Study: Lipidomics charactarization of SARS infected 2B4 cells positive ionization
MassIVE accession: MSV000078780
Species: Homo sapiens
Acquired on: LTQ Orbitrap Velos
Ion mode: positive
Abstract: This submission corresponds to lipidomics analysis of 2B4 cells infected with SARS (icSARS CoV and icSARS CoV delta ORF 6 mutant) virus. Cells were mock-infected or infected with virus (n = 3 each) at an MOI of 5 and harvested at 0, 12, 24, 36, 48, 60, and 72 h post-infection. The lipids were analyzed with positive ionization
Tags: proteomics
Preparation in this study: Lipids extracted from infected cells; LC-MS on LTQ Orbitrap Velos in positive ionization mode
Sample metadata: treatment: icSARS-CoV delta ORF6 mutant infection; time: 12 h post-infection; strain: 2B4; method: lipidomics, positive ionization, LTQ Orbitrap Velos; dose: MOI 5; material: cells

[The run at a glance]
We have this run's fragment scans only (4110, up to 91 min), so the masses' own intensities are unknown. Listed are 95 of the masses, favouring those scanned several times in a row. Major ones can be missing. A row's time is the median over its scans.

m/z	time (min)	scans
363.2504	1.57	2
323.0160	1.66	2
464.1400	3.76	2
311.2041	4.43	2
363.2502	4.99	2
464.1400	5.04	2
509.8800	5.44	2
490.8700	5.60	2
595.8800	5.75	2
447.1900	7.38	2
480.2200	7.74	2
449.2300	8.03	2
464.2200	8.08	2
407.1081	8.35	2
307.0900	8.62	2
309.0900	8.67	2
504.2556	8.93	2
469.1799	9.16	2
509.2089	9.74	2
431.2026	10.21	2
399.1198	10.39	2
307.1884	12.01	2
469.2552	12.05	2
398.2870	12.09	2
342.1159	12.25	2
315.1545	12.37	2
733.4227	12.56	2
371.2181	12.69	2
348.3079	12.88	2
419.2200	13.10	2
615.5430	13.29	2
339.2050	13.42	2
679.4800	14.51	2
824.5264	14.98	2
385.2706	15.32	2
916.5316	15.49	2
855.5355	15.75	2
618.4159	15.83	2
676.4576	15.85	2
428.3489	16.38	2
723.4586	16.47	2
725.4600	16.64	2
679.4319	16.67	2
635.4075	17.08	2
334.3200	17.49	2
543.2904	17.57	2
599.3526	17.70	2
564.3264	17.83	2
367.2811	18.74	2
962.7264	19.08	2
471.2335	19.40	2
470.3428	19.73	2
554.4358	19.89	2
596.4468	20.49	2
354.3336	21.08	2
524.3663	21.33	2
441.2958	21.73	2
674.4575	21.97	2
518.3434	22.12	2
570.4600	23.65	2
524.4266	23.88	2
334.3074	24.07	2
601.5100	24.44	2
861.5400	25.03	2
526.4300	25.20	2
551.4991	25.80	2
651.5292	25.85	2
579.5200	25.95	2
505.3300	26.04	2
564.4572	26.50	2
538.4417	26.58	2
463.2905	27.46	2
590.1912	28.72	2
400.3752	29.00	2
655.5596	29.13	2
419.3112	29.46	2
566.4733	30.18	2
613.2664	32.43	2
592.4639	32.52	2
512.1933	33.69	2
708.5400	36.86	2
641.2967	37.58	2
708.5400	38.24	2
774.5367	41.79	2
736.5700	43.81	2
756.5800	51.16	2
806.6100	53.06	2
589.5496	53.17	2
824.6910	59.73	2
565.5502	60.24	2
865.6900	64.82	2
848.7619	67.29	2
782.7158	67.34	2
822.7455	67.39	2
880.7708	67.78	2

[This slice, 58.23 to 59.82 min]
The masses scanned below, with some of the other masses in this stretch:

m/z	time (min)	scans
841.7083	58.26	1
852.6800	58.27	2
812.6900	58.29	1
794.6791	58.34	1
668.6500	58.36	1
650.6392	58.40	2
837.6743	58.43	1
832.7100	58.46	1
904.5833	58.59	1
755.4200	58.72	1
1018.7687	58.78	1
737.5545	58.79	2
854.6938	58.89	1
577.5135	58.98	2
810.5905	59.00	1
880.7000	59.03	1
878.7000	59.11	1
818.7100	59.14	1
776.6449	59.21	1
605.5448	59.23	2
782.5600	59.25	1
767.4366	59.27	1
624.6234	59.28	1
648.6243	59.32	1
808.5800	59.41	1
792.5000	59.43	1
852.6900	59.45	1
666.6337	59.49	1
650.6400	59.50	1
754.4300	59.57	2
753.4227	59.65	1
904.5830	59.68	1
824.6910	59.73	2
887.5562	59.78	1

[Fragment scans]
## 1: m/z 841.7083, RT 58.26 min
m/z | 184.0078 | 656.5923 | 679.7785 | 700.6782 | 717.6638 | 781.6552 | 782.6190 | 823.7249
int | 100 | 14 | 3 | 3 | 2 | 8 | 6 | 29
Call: Best ion formula, uncertain: C49H98N2O6P+. This scan alone may not settle the call.

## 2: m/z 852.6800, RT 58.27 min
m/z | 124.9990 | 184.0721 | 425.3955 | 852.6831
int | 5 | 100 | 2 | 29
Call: ether phosphatidylcholine; PC O-42:4; C50H94NO7P; [M+H]+. Sum composition; the individual chains are not resolved.
Assigned peaks:
852.6831: C50H95NO7P+ precursor
184.0721: C5H15NO4P+
124.9990: C2H6O4P+

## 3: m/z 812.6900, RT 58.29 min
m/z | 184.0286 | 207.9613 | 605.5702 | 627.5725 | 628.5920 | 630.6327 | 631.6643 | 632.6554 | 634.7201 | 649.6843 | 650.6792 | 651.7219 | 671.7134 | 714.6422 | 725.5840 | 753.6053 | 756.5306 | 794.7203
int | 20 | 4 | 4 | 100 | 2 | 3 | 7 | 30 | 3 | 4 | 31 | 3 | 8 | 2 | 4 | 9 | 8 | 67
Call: A weak lead: HexCer 42:0;O3, C48H95NO9, [M+H-H2O]+. This scan alone may not settle the call.
Assigned peaks:
725.5840: C43H81O8+ loss of C5H13N
650.6792: C43H88NO2+
649.6843: C44H89O2+

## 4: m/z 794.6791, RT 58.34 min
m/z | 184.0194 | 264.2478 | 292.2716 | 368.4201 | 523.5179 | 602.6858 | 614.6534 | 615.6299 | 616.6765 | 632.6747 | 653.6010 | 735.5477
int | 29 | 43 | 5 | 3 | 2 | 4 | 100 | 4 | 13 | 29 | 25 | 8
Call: Probably HexCer 42:1;O2, C48H93NO8, as [M+H-H2O]+. This scan alone may not settle the call.
Assigned peaks:
653.6010: C41H81O5+
614.6534: C43H84N+

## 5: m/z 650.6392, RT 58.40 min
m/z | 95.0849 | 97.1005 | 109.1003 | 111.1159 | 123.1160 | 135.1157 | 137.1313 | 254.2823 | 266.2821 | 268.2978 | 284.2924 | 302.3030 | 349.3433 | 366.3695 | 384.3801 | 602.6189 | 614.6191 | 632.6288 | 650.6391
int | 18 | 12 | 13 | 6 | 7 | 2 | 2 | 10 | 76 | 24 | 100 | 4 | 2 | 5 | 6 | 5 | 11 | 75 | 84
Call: Composition C42H84NO3+; not identified further. Likely class: Sphingolipids.
Assigned peaks:
650.6391: C42H84NO3+ precursor
632.6288: C42H82NO2+ loss of H2O
614.6191: C42H80NO+ loss of 2 H2O
602.6189: C41H80NO+ loss of CH4O2
384.3801: C24H50NO2+
366.3695: C24H48NO+
284.2924: C18H38NO+
268.2978: C18H38N+
266.2821: C18H36N+
254.2823: C17H36N+
123.1160: C9H15+
111.1159: C8H15+
109.1003: C8H13+
97.1005: C7H13+
95.0849: C7H11+

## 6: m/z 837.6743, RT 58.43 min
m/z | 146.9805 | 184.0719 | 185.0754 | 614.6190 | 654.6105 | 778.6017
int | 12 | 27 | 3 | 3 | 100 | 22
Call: Probably SM 42:1;O2, C47H95N2O6P, as [M+Na]+.
Assigned peaks:
778.6017: C44H86NNaO6P+ loss of C3H9N
146.9805: C2H5NaO4P+

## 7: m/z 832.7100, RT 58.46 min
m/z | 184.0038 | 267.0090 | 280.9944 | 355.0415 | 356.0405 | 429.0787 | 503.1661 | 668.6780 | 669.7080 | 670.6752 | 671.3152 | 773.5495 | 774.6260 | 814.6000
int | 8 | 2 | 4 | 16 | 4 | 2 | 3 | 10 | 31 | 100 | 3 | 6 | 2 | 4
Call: Best ion formula, uncertain: C48H96NO9+. What was isolated is the M+2 isotope of that ion.

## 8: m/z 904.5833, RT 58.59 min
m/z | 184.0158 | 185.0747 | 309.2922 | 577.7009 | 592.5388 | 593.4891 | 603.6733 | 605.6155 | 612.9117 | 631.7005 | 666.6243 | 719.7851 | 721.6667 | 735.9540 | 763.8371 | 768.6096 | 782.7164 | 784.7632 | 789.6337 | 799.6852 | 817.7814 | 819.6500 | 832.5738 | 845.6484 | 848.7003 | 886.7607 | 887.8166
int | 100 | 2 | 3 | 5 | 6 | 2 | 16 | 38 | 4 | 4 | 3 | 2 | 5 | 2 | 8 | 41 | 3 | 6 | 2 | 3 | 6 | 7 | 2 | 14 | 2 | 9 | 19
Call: Best ion formula, uncertain: C47H87NO13P+.

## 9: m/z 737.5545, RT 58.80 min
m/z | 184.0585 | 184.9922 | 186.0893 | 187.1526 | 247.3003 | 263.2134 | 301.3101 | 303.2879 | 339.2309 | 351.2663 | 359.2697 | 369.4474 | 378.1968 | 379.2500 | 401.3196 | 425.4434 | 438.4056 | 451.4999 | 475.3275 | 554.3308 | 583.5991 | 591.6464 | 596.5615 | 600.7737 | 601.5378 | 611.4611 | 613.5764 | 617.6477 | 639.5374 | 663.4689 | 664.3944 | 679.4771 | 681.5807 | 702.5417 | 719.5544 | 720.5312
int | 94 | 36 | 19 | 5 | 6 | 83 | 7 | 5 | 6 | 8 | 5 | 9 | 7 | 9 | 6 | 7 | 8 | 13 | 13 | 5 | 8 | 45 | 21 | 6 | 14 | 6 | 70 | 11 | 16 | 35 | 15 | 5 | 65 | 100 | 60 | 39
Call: Best ion formula, uncertain: C42H78N2O6P+. This scan alone may not settle the call.

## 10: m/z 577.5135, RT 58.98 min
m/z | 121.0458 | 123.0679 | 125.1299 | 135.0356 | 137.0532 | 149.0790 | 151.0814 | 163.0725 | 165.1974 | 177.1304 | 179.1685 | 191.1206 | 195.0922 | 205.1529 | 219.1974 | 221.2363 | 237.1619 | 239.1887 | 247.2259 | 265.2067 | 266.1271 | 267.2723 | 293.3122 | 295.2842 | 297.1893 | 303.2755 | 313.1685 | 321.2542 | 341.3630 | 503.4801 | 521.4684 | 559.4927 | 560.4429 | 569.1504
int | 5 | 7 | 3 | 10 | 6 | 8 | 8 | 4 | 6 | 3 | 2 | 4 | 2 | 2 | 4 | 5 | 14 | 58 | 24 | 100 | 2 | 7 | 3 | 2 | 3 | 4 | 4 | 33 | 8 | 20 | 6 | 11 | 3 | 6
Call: Composition C37H69O4+; not identified further. This scan alone may not settle the call.

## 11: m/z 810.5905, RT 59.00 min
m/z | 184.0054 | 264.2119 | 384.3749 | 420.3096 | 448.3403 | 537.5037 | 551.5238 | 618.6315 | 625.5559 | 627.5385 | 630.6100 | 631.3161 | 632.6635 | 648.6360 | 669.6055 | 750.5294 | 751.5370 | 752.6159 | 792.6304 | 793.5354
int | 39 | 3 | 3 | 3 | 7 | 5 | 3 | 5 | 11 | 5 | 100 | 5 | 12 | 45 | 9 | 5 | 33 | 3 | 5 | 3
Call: Best ion formula, uncertain: C46H85NO8P+. This scan alone may not settle the call.

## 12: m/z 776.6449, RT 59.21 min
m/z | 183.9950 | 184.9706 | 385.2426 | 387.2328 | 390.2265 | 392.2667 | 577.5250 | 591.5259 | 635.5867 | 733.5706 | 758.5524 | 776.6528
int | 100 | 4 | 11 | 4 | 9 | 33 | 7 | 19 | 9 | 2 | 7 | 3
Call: Best ion formula, uncertain: C44H91NO7P+. This scan alone may not settle the call.

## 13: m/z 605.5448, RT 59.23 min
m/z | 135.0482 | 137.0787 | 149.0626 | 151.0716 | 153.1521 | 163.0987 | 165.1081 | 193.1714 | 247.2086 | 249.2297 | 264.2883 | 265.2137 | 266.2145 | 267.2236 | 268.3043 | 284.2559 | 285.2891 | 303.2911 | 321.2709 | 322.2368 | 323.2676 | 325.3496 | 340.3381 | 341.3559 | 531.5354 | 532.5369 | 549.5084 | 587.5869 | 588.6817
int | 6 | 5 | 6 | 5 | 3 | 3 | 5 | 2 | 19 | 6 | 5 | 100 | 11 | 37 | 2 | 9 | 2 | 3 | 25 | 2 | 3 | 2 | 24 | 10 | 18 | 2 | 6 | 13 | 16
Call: Best ion formula, uncertain: C39H73O4+.

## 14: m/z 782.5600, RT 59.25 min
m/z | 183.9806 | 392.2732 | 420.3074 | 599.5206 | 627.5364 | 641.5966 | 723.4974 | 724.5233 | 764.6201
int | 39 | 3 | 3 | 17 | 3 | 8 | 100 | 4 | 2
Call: Best ion formula, uncertain: C42H82NNaO8P+.

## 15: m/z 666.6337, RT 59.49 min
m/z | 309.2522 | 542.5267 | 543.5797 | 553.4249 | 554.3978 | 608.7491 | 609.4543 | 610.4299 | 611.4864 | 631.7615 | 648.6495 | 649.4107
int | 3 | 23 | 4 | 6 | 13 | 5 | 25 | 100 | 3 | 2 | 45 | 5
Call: Best ion formula, uncertain: C42H84NO4+. Some main peaks are unassigned, so the spectrum may be mixed.

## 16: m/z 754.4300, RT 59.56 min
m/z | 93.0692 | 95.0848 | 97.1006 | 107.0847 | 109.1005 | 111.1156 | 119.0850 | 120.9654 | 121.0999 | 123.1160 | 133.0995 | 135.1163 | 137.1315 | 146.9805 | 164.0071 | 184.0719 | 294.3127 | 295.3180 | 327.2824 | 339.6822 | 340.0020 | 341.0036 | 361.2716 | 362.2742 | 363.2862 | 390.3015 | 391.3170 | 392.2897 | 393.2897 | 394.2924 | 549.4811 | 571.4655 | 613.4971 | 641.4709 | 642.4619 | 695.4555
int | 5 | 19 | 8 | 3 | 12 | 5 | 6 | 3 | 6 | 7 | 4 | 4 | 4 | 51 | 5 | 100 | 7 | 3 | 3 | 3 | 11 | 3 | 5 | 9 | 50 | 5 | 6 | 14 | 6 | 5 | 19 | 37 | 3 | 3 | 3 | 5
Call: Small ions: 123.1160 C9H15+, 121.0999 C9H13+, 119.0850 C9H11+, 109.1005 C8H13+, 97.1006 C7H13+, 95.0848 C7H11+, 93.0692 C7H9+. No confident formula. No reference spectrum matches.

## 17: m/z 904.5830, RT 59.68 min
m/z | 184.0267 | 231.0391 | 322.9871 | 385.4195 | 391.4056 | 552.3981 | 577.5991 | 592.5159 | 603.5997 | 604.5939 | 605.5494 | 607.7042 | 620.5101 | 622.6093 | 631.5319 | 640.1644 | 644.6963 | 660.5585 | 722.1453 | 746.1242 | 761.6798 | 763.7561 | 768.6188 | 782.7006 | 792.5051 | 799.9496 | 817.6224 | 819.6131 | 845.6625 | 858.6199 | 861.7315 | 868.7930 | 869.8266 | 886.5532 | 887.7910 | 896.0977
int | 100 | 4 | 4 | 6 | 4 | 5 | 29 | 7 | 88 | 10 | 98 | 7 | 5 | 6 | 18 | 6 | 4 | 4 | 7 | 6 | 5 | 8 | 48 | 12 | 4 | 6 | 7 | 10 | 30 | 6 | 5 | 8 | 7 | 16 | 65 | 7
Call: Best ion formula, uncertain: C47H87NO13P+.
Assigned peaks:
886.5532: C47H83O13P+•
622.6093: C40H80NO3+
620.5101: C38H71NO3P+
603.5997: C41H79O2+
552.3981: C28H59NO7P+
184.0267: C8H9O3P+•

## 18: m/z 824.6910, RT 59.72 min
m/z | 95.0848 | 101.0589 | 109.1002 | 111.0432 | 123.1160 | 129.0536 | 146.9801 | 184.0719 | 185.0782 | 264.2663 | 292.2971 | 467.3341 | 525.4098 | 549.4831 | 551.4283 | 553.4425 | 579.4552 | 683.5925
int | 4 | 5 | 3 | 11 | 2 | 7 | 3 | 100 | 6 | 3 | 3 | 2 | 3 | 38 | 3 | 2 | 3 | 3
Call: Small ions: 111.0432 C6H7O2+, 101.0589 C5H9O2+. No confident formula. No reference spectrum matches.

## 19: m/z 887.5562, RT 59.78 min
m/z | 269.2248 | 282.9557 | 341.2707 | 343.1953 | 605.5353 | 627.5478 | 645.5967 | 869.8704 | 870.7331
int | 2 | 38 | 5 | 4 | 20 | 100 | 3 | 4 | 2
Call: Likely formula C45H85O13P ([M+Na]+, ion C45H85NaO13P+). Likely class: Glycerophospholipids. This scan alone may not settle the call.
Assigned peaks:
627.5478: C38H75O6+
343.1953: C14H31O9+

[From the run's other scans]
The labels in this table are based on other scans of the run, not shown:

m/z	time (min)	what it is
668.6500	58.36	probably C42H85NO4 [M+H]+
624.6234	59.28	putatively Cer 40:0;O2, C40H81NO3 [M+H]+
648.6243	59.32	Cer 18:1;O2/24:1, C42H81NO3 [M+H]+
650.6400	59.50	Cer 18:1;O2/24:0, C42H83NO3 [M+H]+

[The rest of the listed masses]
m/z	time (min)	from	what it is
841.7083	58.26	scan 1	tentatively C49H98N2O6P+
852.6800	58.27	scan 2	PC O-42:4, C50H94NO7P [M+H]+
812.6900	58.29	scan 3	tentatively HexCer 42:0;O3, C48H95NO9 [M+H-H2O]+
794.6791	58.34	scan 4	likely HexCer 42:1;O2, C48H93NO8 [M+H-H2O]+
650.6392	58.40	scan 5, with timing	probably [M+H-H2O]+ of the molecule that gives 668.6500 (C42H85NO4)
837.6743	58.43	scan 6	likely SM 42:1;O2, C47H95N2O6P [M+Na]+
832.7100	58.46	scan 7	perhaps an isotope peak of C48H96NO9+
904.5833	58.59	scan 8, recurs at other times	tentatively C47H87NO13P+ (perhaps background, or a peak's tail)
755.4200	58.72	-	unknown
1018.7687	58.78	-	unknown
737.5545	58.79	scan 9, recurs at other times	tentatively C42H78N2O6P+ (perhaps background, or a peak's tail)
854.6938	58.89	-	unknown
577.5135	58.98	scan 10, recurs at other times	probably C37H69O4+ (perhaps background, or a peak's tail)
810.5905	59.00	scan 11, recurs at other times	tentatively C46H85NO8P+ (perhaps background, or a peak's tail)
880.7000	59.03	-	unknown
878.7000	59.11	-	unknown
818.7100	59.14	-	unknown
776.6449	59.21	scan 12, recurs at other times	tentatively C44H91NO7P+ (perhaps background, or a peak's tail)
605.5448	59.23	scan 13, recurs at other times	tentatively C39H73O4+ (perhaps background, or a peak's tail)
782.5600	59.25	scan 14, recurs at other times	tentatively C42H82NNaO8P+ (perhaps background, or a peak's tail)
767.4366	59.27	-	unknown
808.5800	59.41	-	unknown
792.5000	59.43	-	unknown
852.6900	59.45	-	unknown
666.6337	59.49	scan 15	tentatively C42H84NO4+ (the spectrum may be mixed)
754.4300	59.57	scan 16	unknown
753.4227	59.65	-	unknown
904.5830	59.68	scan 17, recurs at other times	tentatively C47H87NO13P+ (perhaps background, or a peak's tail)
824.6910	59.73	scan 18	unknown
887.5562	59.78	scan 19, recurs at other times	probably C45H85O13P [M+Na]+ (perhaps background, or a peak's tail)

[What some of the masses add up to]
- At 58.36 min, 2 masses probably come from one molecule, C42H85NO4: 668.6500 [M+H]+ and 650.6392 [M+H-H2O]+.